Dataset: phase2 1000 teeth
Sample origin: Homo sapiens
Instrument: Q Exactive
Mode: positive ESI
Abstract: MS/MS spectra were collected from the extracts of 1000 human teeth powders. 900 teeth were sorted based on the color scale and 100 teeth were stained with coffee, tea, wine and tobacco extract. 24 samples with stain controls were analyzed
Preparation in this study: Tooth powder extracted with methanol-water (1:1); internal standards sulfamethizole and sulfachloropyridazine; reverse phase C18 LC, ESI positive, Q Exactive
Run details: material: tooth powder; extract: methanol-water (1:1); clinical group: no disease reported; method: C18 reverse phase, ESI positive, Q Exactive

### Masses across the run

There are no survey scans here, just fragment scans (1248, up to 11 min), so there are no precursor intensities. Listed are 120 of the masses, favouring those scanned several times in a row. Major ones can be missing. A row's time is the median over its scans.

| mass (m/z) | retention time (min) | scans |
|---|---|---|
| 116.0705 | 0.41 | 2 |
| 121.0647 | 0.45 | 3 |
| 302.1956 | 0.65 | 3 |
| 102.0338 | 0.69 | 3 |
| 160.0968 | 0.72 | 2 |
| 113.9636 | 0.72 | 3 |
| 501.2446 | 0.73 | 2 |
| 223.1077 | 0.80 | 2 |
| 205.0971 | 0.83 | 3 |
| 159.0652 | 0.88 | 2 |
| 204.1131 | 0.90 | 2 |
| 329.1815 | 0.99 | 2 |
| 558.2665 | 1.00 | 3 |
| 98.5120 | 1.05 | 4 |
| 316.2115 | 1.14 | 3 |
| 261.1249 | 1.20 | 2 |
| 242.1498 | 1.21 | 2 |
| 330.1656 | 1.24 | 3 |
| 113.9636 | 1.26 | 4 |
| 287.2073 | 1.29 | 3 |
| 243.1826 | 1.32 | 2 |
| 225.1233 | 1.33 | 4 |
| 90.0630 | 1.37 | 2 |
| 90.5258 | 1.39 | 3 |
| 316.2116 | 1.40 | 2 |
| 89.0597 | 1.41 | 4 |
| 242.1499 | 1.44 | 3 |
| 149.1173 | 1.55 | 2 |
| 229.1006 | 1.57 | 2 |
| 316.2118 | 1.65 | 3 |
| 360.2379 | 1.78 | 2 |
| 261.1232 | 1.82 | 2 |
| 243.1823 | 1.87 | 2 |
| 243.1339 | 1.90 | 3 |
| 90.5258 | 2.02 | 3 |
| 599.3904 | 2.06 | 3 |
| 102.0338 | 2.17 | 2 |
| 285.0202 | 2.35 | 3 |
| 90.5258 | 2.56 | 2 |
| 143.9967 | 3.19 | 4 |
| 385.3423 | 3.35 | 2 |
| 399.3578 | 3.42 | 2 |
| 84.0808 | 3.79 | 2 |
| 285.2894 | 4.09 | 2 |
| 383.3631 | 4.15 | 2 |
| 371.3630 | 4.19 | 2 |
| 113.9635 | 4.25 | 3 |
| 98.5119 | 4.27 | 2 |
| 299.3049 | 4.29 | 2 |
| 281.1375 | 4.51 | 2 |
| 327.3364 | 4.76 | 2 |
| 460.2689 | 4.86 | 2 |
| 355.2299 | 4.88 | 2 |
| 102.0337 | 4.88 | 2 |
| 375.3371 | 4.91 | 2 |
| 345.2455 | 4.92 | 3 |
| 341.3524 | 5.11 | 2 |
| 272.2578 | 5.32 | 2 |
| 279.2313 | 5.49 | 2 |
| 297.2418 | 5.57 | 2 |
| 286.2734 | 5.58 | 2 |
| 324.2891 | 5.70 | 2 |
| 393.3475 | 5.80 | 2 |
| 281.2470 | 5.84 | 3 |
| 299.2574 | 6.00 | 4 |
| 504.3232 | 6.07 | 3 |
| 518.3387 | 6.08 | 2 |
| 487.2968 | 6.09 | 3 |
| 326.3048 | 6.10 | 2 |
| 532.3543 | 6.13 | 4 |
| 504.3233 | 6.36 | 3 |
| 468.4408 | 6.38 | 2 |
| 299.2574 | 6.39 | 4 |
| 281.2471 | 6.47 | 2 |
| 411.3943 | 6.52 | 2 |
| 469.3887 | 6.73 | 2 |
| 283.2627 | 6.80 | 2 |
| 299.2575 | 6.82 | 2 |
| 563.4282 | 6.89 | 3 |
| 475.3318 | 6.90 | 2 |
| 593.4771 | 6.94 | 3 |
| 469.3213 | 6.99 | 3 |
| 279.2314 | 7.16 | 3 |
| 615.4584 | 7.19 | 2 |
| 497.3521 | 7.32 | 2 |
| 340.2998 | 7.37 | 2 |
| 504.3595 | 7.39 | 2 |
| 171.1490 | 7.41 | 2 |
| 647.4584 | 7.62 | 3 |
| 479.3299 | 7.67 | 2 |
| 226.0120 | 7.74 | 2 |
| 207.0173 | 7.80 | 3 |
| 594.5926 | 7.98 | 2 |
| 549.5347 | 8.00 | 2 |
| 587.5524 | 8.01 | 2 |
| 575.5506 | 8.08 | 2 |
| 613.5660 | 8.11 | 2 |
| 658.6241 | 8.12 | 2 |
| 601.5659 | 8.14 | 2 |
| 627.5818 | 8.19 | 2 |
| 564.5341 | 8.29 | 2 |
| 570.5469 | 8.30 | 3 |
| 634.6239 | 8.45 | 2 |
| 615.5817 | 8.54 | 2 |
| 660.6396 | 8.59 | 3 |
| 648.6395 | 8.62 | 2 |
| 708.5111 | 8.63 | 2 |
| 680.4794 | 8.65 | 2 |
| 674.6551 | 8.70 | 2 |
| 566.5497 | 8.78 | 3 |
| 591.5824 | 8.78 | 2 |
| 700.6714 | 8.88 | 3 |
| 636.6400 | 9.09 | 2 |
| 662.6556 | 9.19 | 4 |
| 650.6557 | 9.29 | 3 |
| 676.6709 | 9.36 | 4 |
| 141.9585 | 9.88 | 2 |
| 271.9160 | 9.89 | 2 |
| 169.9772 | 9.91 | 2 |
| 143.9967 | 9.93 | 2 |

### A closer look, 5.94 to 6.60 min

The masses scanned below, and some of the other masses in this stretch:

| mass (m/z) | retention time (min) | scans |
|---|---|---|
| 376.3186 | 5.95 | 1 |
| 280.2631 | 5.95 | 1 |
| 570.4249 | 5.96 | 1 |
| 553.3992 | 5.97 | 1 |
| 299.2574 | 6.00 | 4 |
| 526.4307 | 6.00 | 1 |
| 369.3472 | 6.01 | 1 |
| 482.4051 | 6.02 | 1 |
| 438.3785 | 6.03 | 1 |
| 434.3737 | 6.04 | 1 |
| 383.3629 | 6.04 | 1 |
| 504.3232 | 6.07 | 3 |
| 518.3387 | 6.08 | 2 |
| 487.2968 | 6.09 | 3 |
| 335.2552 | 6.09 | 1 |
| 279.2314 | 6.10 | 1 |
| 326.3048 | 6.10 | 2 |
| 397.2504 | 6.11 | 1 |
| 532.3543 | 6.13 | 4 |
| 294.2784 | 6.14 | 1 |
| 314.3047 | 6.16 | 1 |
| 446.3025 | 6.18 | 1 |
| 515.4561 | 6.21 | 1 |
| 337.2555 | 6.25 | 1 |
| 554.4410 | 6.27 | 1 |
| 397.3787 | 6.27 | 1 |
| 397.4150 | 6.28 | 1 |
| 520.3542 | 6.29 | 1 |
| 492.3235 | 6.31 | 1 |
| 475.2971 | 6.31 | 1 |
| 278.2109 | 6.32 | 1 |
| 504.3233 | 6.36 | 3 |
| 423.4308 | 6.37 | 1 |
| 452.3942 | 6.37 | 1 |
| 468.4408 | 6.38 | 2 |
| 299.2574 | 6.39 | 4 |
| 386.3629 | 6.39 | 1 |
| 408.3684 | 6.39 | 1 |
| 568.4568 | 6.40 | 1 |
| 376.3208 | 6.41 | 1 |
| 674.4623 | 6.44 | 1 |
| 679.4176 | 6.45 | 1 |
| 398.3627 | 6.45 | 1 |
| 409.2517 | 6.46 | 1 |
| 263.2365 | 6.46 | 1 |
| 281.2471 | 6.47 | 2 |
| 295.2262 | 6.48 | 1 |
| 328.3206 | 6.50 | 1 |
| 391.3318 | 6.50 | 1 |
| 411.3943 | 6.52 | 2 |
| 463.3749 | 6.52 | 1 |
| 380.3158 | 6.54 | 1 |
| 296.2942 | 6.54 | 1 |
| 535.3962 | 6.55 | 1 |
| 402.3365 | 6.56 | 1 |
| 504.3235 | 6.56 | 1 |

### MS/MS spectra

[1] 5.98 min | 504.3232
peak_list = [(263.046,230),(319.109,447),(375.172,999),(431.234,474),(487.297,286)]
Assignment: Tentatively CC(C)(C)c1cc2c(c(C(C)(C)C)c1)OP(=O)(O)Oc1c(cc(C(C)(C)C)cc1C(C)(C)C)C2 (C29H43O4P, [M+NH4]+).
Ranked candidates for C29H43O4P [M+NH4]+:
CC(C)(C)c1cc2c(c(C(C)(C)C)c1)OP(=O)(O)Oc1c(cc(C(C)(C)C)cc1C(C)(C)C)C2 (0.63)
not listed (0.37)
Peak formulas, by exact mass:
263.046: C13H12O4P+
319.109: C17H20O4P+
375.172: C21H28O4P+
431.234: C25H36O4P+ (loss of C4H11N)
487.297: C29H44O4P+ (loss of NH3)

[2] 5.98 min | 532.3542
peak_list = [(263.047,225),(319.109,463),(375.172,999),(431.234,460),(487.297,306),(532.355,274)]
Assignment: Mass differences fit C2H7N to 487.297. Formula candidates: C31H51NO4P+, score 0.37. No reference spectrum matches.

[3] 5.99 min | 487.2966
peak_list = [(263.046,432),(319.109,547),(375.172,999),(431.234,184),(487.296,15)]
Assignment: Appears at about the same time as scan 1, and together they fit one molecule, C29H43O4P, as [M+NH4]+ there and [M+H]+ here. Tentatively CC(C)(C)c1cc2c(c(C(C)(C)C)c1)OP(=O)(O)Oc1c(cc(C(C)(C)C)cc1C(C)(C)C)C2 (C29H43O4P, [M+H]+).
Ranked candidates for C29H43O4P [M+H]+:
CC(C)(C)c1cc2c(c(C(C)(C)C)c1)OP(=O)(O)Oc1c(cc(C(C)(C)C)cc1C(C)(C)C)C2 (0.54)
CC(C)(C)c1ccc2c(C(C)(C)C)c1Cc1c(C(C)(C)C)ccc(c1C(C)(C)C)OP(=O)(O)O2 (0.04)
COP1(=O)Oc2c(cc(C(C)(C)C)cc2C(C)(C)C)-c2cc(C(C)(C)C)cc(C(C)(C)C)c2O1 (0.04)
CC(C)(C)c1cc2c(c(C(C)(C)C)c1)Cc1c(cc(C(C)(C)C)cc1C(C)(C)C)OP(=O)(O)O2 (0.04)
not listed (0.34)
Peak formulas, by exact mass:
263.046: C13H12O4P+
319.109: C17H20O4P+
375.172: C21H28O4P+
431.234: C25H36O4P+ (loss of C4H8)
487.296: C29H44O4P+ precursor

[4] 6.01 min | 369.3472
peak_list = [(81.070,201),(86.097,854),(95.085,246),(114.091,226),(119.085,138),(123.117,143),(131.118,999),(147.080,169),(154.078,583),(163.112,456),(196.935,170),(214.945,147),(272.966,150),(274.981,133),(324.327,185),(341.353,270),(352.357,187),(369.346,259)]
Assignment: C22H45N2O2+; most likely C22H44N2O2 as [M+H]+. No structure assigned. Class: Carboxylic acids and derivatives.
Ranked candidates for C22H44N2O2 [M+H]+:
N-[(2S)-1-amino-4-methyl-1-oxopentan-2-yl]hexadecanamide, CCCCCCCCCCCCCCCC(=O)NC(CC(C)C)C(N)=O (0.49)
CCCCCCCCCCCC(=O)NC(CC(C)C)C(=O)NCCCC (0.05)
not listed (0.46)
Peak formulas, by exact mass:
81.070: C6H9+
86.097: C5H12N+
95.085: C7H11+
114.091: C6H12NO+
119.085: C9H11+
123.117: C9H15+
131.118: C6H15N2O+
147.080: C10H11O+
163.112: C11H15O+
324.327: C21H42NO+ (loss of CH3NO)
341.353: C21H45N2O+ (loss of CO)
369.346: C22H45N2O2+ precursor

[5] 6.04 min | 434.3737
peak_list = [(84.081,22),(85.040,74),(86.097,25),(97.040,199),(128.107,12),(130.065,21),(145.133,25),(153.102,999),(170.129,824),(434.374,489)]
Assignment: Tentative composition C26H48N3O2+.
Ranked candidates for C26H47N3O2 [M+H]+:
CCCCCCCCC=CCCCCCCCC(=O)NCCN1CCN=C(C)CC1=O (0.22)
not listed (0.78)
Peak formulas, by exact mass:
85.040: C3H5N2O+
97.040: C4H5N2O+
153.102: C8H13N2O+
170.129: C8H16N3O+
434.374: C26H48N3O2+ precursor

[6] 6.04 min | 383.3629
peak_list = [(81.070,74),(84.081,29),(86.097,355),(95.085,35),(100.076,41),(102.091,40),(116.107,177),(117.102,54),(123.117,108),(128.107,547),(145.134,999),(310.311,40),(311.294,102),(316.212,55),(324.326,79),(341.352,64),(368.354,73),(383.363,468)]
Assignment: C23H47N2O2+; most likely C23H46N2O2 as [M+H]+. No structure assigned.
Ranked candidates for C23H46N2O2 [M+H]+:
CCCCCCCCCCCCCCCC(=O)NCCCCCNC(C)=O (in silico) (0.19)
not listed (0.81)
Peak formulas, by exact mass:
81.070: C6H9+
86.097: C5H12N+
100.076: C5H10NO+
116.107: C6H14NO+
117.102: C5H13N2O+
123.117: C9H15+
128.107: C7H14NO+
145.134: C7H17N2O+
310.311: C20H40NO+ (loss of C3H7NO)
311.294: C20H39O2+ (loss of C3H8N2)
324.326: C21H42NO+ (loss of C2H5NO)
341.352: C21H45N2O+ (loss of C2H2O)
383.363: C23H47N2O2+ precursor

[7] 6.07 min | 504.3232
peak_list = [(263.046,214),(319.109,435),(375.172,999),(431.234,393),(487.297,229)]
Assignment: Tentatively CC(C)(C)c1cc2c(c(C(C)(C)C)c1)OP(=O)(O)Oc1c(cc(C(C)(C)C)cc1C(C)(C)C)C2 (C29H43O4P, [M+NH4]+).
Ranked candidates for C29H43O4P [M+NH4]+:
CC(C)(C)c1cc2c(c(C(C)(C)C)c1)OP(=O)(O)Oc1c(cc(C(C)(C)C)cc1C(C)(C)C)C2 (0.63)
not listed (0.37)
Peak formulas, by exact mass:
263.046: C13H12O4P+
319.109: C17H20O4P+
375.172: C21H28O4P+
431.234: C25H36O4P+ (loss of C4H11N)
487.297: C29H44O4P+ (loss of NH3)

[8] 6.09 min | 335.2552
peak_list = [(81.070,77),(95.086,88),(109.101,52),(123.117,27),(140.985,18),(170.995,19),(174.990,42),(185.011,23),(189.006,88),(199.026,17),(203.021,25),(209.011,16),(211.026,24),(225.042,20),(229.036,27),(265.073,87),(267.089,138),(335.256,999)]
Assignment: Ion formula C19H36NaO3+; adduct and structure open. Another ion of the same compound would help confirm this.

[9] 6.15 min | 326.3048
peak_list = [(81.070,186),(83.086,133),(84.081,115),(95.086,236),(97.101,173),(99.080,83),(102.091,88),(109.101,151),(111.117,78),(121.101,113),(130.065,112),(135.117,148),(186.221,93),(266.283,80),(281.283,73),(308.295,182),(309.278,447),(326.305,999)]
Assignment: Tentatively the lipid NAE 18:1 (C20H39NO2, [M+H]+).
Peak formulas, by exact mass:
81.070: C6H9+
83.086: C6H11+
84.081: C5H10N+
95.086: C7H11+
97.101: C7H13+
99.080: C6H11O+
102.091: C5H12NO+
109.101: C8H13+
111.117: C8H15+
121.101: C9H13+
135.117: C10H15+
186.221: C12H28N+
266.283: C18H36N+ (loss of C2H4O2)
281.283: C19H37O+ (loss of CH3NO)
308.295: C20H38NO+ (loss of H2O)
309.278: C20H37O2+ (loss of NH3)
326.305: C20H40NO2+ precursor

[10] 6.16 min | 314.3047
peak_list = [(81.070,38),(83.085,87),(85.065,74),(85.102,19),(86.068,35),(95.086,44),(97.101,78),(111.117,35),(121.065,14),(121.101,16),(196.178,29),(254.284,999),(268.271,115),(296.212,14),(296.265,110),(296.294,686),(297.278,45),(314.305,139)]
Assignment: C19H40NO2+; most likely C19H39NO2 as [M+H]+. No structure assigned.
Ranked candidates for C19H39NO2 [M+H]+:
CCCCCCCCCCCCCCC(O)C(C)NC(C)=O (in silico) (0.10)
not listed (0.90)
Peak formulas, by exact mass:
83.085: C6H11+
85.065: C5H9O+
95.086: C7H11+
97.101: C7H13+
254.284: C17H36N+ (loss of C2H4O2)
296.294: C19H38NO+ (loss of H2O)
297.278: C19H37O2+ (loss of NH3)
314.305: C19H40NO2+ precursor

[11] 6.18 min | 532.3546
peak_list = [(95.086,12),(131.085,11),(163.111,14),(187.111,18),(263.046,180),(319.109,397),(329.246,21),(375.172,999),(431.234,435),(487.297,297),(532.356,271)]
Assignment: Mass differences fit C2H7N to 487.297. Formula candidates: C31H51NO4P+, score 0.37. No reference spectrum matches.

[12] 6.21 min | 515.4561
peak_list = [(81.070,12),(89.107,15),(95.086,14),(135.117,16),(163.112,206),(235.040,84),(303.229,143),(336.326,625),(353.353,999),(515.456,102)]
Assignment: Formula candidates: C33H59N2O2+, score 0.79. The first would be C33H58N2O2 as [M+H]+. Under C33H59N2O2+: peaks explained: 353.353 C22H45N2O+, 336.326 C22H42NO+, 163.112 C11H15O+. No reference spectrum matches.

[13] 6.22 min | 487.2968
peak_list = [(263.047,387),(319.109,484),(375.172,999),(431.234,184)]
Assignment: This mass peaks at the same time as that of scan 1, and together they fit one molecule, C29H43O4P, as [M+NH4]+ there and [M+H]+ here. Tentatively CC(C)(C)c1cc2c(c(C(C)(C)C)c1)OP(=O)(O)Oc1c(cc(C(C)(C)C)cc1C(C)(C)C)C2 (C29H43O4P, [M+H]+).
Ranked candidates for C29H43O4P [M+H]+:
CC(C)(C)c1cc2c(c(C(C)(C)C)c1)OP(=O)(O)Oc1c(cc(C(C)(C)C)cc1C(C)(C)C)C2 (0.54)
CC(C)(C)c1ccc2c(C(C)(C)C)c1Cc1c(C(C)(C)C)ccc(c1C(C)(C)C)OP(=O)(O)O2 (0.04)
COP1(=O)Oc2c(cc(C(C)(C)C)cc2C(C)(C)C)-c2cc(C(C)(C)C)cc(C(C)(C)C)c2O1 (0.04)
CC(C)(C)c1cc2c(c(C(C)(C)C)c1)Cc1c(cc(C(C)(C)C)cc1C(C)(C)C)OP(=O)(O)O2 (0.04)
not listed (0.34)
Peak formulas, by exact mass:
263.047: C13H12O4P+
319.109: C17H20O4P+
375.172: C21H28O4P+
431.234: C25H36O4P+ (loss of C4H8)

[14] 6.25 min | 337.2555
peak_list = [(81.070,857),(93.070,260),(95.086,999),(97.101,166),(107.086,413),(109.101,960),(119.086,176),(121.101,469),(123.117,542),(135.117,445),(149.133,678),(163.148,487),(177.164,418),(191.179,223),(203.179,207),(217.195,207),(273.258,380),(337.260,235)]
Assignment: Formula C21H36OS ([M+H]+), rings plus double bonds: 4. No structure assigned.
Peak formulas, by exact mass:
81.070: C6H9+
93.070: C7H9+
95.086: C7H11+
97.101: C7H13+
107.086: C8H11+
109.101: C8H13+
119.086: C9H11+
121.101: C9H13+
123.117: C9H15+
135.117: C10H15+
149.133: C11H17+
163.148: C12H19+
177.164: C13H21+
191.179: C14H23+
203.179: C15H23+
217.195: C16H25+
273.258: C20H33+ (loss of CH4OS)

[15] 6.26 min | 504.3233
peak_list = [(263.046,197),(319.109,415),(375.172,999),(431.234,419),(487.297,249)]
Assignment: Tentatively CC(C)(C)c1cc2c(c(C(C)(C)C)c1)OP(=O)(O)Oc1c(cc(C(C)(C)C)cc1C(C)(C)C)C2 (C29H43O4P, [M+NH4]+).
Ranked candidates for C29H43O4P [M+NH4]+:
CC(C)(C)c1cc2c(c(C(C)(C)C)c1)OP(=O)(O)Oc1c(cc(C(C)(C)C)cc1C(C)(C)C)C2 (0.63)
not listed (0.37)
Peak formulas, by exact mass:
263.046: C13H12O4P+
319.109: C17H20O4P+
375.172: C21H28O4P+
431.234: C25H36O4P+ (loss of C4H11N)
487.297: C29H44O4P+ (loss of NH3)

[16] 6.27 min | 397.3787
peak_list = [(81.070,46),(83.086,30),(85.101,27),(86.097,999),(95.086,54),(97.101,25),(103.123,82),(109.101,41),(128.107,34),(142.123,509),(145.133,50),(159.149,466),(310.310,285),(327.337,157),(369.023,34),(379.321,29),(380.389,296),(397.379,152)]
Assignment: By mass alone: 159.149 C8H19N2O+, 142.123 C8H16NO+, 103.123 C5H15N2+, 95.086 C7H11+, 86.097 C5H12N+. Often a marker: 86.097 (leucine or isoleucine immonium); isomers are possible. Formula candidates: C24H49N2O2+, score 0.37. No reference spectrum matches.

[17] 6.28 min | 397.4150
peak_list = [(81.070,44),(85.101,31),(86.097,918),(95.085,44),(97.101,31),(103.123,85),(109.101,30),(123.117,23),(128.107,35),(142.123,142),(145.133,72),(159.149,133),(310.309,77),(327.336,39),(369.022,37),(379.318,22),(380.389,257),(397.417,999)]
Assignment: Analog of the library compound (CCCCCCCCCCCCCCCCCC(=O)NCCCCCN); mass difference +28.0313, +C2H4. That gives C25H52N2O ([M+H]+). The link is tentative.
Peak formulas, by exact mass:
85.101: C6H13+
86.097: C5H12N+
95.085: C7H11+
97.101: C7H13+
103.123: C5H15N2+
109.101: C8H13+
123.117: C9H15+
380.389: C25H50NO+ (loss of NH3)
397.417: C25H53N2O+ precursor

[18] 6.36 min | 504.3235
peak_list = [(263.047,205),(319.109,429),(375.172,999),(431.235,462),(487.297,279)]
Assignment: Tentatively CC(C)(C)c1cc2c(c(C(C)(C)C)c1)OP(=O)(O)Oc1c(cc(C(C)(C)C)cc1C(C)(C)C)C2 (C29H43O4P, [M+NH4]+).
Ranked candidates for C29H43O4P [M+NH4]+:
CC(C)(C)c1cc2c(c(C(C)(C)C)c1)OP(=O)(O)Oc1c(cc(C(C)(C)C)cc1C(C)(C)C)C2 (0.63)
not listed (0.37)
Peak formulas, by exact mass:
263.047: C13H12O4P+
319.109: C17H20O4P+
375.172: C21H28O4P+
431.235: C25H36O4P+ (loss of C4H11N)
487.297: C29H44O4P+ (loss of NH3)

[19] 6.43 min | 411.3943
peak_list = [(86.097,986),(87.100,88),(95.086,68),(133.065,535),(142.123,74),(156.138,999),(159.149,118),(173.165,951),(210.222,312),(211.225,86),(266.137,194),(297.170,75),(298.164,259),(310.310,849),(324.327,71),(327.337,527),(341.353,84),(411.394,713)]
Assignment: C25H51N2O2+; most likely C25H50N2O2 as [M+H]+. No structure assigned. This scan alone may not settle the call.
Ranked candidates for C25H50N2O2 [M+H]+:
CCCCCCCCCCCCCCCCCC(=O)NCCCCCNC(C)=O (in silico) (0.17)
not listed (0.83)
Peak formulas, by exact mass:
86.097: C5H12N+
95.086: C7H11+
133.065: C9H9O+
142.123: C8H16NO+
156.138: C9H18NO+
159.149: C8H19N2O+
173.165: C9H21N2O+
210.222: C14H28N+
310.310: C20H40NO+
324.327: C21H42NO+ (loss of C4H9NO)
327.337: C20H43N2O+ (loss of C5H8O)
341.353: C21H45N2O+ (loss of C4H6O)
411.394: C25H51N2O2+ precursor

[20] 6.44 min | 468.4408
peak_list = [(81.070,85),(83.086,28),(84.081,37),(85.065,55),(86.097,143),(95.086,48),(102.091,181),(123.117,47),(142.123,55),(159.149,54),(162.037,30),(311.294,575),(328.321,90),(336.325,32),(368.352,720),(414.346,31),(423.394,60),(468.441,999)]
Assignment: [M+H]+ of C29H57NO3; a weak lead is CCCCCCCCCCCCCCCCCC(=O)OCCN1C(C)(C)CC(O)CC1(C)C or something close to it.
Peak formulas, by exact mass:
81.070: C6H9+
84.081: C5H10N+
85.065: C5H9O+
86.097: C5H12N+
95.086: C7H11+
102.091: C5H12NO+
123.117: C9H15+
142.123: C8H16NO+
311.294: C20H39O2+
328.321: C20H42NO2+
336.325: C22H42NO+
368.352: C23H46NO2+
468.441: C29H58NO3+ precursor

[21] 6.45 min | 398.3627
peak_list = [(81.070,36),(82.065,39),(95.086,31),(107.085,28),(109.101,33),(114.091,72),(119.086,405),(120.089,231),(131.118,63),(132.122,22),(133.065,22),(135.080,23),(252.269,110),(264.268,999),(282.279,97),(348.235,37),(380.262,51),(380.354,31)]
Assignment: Tentatively the lipid Cer 24:1;O2 (C24H47NO3, [M+H]+).
Peak formulas, by exact mass:
114.091: C6H12NO+
119.086: C9H11+
252.269: C17H34N+
264.268: C18H34N+
282.279: C18H36NO+

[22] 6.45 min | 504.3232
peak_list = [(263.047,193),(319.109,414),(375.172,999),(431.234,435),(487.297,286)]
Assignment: Tentatively CC(C)(C)c1cc2c(c(C(C)(C)C)c1)OP(=O)(O)Oc1c(cc(C(C)(C)C)cc1C(C)(C)C)C2 (C29H43O4P, [M+NH4]+).
Ranked candidates for C29H43O4P [M+NH4]+:
CC(C)(C)c1cc2c(c(C(C)(C)C)c1)OP(=O)(O)Oc1c(cc(C(C)(C)C)cc1C(C)(C)C)C2 (0.63)
not listed (0.37)
Peak formulas, by exact mass:
263.047: C13H12O4P+
319.109: C17H20O4P+
375.172: C21H28O4P+
431.234: C25H36O4P+ (loss of C4H11N)
487.297: C29H44O4P+ (loss of NH3)

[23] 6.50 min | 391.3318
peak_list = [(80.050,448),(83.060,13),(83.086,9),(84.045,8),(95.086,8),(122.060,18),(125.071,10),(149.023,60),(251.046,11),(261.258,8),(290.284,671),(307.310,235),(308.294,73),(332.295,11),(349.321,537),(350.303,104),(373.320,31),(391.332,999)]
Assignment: Tentative composition C24H43N2O2+.
Peak formulas, by exact mass:
80.050: C5H6N+
290.284: C20H36N+
307.310: C20H39N2+ (loss of C4H4O2)
308.294: C20H38NO+ (loss of C4H5NO)
349.321: C22H41N2O+ (loss of C2H2O)
373.320: C24H41N2O+ (loss of H2O)
391.332: C24H43N2O2+ precursor

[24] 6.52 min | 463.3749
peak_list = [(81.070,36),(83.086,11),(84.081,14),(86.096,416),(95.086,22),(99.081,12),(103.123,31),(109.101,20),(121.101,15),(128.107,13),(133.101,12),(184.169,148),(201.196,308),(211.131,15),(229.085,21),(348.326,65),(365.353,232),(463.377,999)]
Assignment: By mass alone: 103.123 C5H15N2+, 95.086 C7H11+, 86.096 C5H12N+, 81.070 C6H9+. Often a marker: 86.096 (leucine or isoleucine immonium); isomers are possible. Formula candidates: C25H47N6O2+, score 0.14. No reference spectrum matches.

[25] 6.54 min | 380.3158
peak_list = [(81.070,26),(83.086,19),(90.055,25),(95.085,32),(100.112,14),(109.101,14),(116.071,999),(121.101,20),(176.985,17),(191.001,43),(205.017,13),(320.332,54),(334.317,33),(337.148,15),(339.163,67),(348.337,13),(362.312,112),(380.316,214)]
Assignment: Tentatively the lipid FA 18:2 amide of valine (C23H41NO3, [M+H]+).
Peak formulas, by exact mass:
116.071: C5H10NO2+
380.316: C23H42NO3+ precursor

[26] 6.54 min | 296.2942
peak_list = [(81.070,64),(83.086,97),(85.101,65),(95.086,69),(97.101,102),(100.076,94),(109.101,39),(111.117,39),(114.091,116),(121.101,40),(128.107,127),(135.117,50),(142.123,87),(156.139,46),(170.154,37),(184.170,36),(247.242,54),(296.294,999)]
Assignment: C19H38NO+; most likely C19H37NO as [M+H]+. No structure assigned.
Peak formulas, by exact mass:
81.070: C6H9+
83.086: C6H11+
85.101: C6H13+
95.086: C7H11+
97.101: C7H13+
100.076: C5H10NO+
109.101: C8H13+
111.117: C8H15+
114.091: C6H12NO+
121.101: C9H13+
128.107: C7H14NO+
135.117: C10H15+
142.123: C8H16NO+
156.139: C9H18NO+
170.154: C10H20NO+
184.170: C11H22NO+
247.242: C18H31+
296.294: C19H38NO+ precursor

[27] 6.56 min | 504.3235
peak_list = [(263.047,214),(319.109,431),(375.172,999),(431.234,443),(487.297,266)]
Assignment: Tentatively CC(C)(C)c1cc2c(c(C(C)(C)C)c1)OP(=O)(O)Oc1c(cc(C(C)(C)C)cc1C(C)(C)C)C2 (C29H43O4P, [M+NH4]+).
Ranked candidates for C29H43O4P [M+NH4]+:
CC(C)(C)c1cc2c(c(C(C)(C)C)c1)OP(=O)(O)Oc1c(cc(C(C)(C)C)cc1C(C)(C)C)C2 (0.63)
not listed (0.37)
Peak formulas, by exact mass:
263.047: C13H12O4P+
319.109: C17H20O4P+
375.172: C21H28O4P+
431.234: C25H36O4P+ (loss of C4H11N)
487.297: C29H44O4P+ (loss of NH3)

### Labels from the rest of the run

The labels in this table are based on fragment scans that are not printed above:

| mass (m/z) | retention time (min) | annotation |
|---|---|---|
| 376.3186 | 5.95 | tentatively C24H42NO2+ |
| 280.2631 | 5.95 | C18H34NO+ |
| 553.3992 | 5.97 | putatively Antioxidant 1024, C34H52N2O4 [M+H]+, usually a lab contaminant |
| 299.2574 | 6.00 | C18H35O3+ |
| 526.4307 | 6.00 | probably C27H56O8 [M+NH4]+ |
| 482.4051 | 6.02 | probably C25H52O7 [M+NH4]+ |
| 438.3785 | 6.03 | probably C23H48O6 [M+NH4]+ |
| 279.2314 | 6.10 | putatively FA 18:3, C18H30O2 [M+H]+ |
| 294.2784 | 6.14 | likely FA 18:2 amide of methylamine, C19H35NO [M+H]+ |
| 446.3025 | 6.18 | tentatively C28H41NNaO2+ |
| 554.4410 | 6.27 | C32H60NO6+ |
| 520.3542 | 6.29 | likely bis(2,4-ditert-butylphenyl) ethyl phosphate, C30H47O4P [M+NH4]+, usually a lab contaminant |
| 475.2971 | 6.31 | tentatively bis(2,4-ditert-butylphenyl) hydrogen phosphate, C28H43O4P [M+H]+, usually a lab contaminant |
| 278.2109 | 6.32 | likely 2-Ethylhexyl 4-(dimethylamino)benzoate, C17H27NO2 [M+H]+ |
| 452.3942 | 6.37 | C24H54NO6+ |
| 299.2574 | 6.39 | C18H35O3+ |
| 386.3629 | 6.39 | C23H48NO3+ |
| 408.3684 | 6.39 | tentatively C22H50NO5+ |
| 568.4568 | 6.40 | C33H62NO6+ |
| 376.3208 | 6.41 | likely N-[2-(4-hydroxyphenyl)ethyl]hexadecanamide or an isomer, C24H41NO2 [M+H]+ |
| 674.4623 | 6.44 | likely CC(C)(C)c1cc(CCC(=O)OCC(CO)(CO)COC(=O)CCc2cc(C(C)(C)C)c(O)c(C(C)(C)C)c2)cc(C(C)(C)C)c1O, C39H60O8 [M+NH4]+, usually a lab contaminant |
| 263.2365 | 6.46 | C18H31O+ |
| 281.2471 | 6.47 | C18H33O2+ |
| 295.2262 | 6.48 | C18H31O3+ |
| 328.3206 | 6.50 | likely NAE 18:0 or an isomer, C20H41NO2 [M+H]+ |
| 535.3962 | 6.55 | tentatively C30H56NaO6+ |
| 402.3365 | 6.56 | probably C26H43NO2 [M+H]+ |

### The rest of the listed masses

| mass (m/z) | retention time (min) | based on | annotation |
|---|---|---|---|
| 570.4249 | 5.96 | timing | probably [M+NH4]+ of the molecule that gives 553.3992 (putatively Antioxidant 1024), usually a lab contaminant |
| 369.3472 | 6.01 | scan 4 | probably C22H44N2O2 [M+H]+ |
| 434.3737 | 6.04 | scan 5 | tentatively C26H48N3O2+ |
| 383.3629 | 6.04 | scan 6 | probably C23H46N2O2 [M+H]+ |
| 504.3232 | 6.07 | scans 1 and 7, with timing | probably [M+NH4]+ of the molecule that gives 487.2968 (C29H43O4P), usually a lab contaminant |
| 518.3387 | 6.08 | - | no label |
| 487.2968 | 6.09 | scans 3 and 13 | tentatively CC(C)(C)c1cc2c(c(C(C)(C)C)c1)OP(=O)(O)Oc1c(cc(C(C)(C)C)cc1C(C)(C)C)C2, C29H43O4P [M+H]+, usually a lab contaminant |
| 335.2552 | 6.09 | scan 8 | probably C19H36NaO3+ |
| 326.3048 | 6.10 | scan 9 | tentatively NAE 18:1, C20H39NO2 [M+H]+ |
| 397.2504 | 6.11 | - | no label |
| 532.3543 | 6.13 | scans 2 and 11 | no label |
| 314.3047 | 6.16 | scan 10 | probably C19H39NO2 [M+H]+ |
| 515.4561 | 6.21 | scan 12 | no label |
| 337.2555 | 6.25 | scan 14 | probably C21H36OS [M+H]+ |
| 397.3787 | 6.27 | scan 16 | no label |
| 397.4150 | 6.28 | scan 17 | probably C25H52N2O [M+H]+ |
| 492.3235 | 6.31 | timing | probably [M+NH4]+ of the molecule that gives 475.2971 (C28H43O4P), usually a lab contaminant |
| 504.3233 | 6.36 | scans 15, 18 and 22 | tentatively CC(C)(C)c1cc2c(c(C(C)(C)C)c1)OP(=O)(O)Oc1c(cc(C(C)(C)C)cc1C(C)(C)C)C2, C29H43O4P [M+NH4]+, usually a lab contaminant |
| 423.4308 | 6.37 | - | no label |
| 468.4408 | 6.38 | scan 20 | tentatively CCCCCCCCCCCCCCCCCC(=O)OCCN1C(C)(C)CC(O)CC1(C)C or an isomer, C29H57NO3 [M+H]+, usually a lab contaminant |
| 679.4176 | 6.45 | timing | probably [M+Na]+ of the molecule that gives 674.4623 (C39H60O8), usually a lab contaminant |
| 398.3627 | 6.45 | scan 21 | tentatively Cer 24:1;O2, C24H47NO3 [M+H]+ |
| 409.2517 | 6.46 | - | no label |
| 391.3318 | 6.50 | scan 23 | tentatively C24H43N2O2+ |
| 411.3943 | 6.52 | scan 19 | probably C25H50N2O2 [M+H]+ |
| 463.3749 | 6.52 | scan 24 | no label |
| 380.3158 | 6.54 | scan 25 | tentatively FA 18:2 amide of valine, C23H41NO3 [M+H]+ |
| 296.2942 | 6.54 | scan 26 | probably C19H37NO [M+H]+ |
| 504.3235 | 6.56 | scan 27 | tentatively CC(C)(C)c1cc2c(c(C(C)(C)C)c1)OP(=O)(O)Oc1c(cc(C(C)(C)C)cc1C(C)(C)C)C2, C29H43O4P [M+NH4]+, usually a lab contaminant |

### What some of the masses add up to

- At 5.97 min, 2 masses probably come from one molecule, putatively Antioxidant 1024 (C34H52N2O4), usually a lab contaminant: 553.3992 [M+H]+ and 570.4249 [M+NH4]+.
- At 6.09 min, 2 masses probably come from one molecule, tentatively CC(C)(C)c1cc2c(c(C(C)(C)C)c1)OP(=O)(O)Oc1c(cc(C(C)(C)C)cc1C(C)(C)C)C2 (C29H43O4P), usually a lab contaminant: 487.2968 [M+H]+ and 504.3232 [M+NH4]+.
- At 6.31 min, 2 masses probably come from one molecule, tentatively bis(2,4-ditert-butylphenyl) hydrogen phosphate (C28H43O4P), usually a lab contaminant: 475.2971 [M+H]+ and 492.3235 [M+NH4]+.
- At 6.44 min, 2 masses probably come from one molecule, likely CC(C)(C)c1cc(CCC(=O)OCC(CO)(CO)COC(=O)CCc2cc(C(C)(C)C)c(O)c(C(C)(C)C)c2)cc(C(C)(C)C)c1O (C39H60O8), usually a lab contaminant: 674.4623 [M+NH4]+ and 679.4176 [M+Na]+.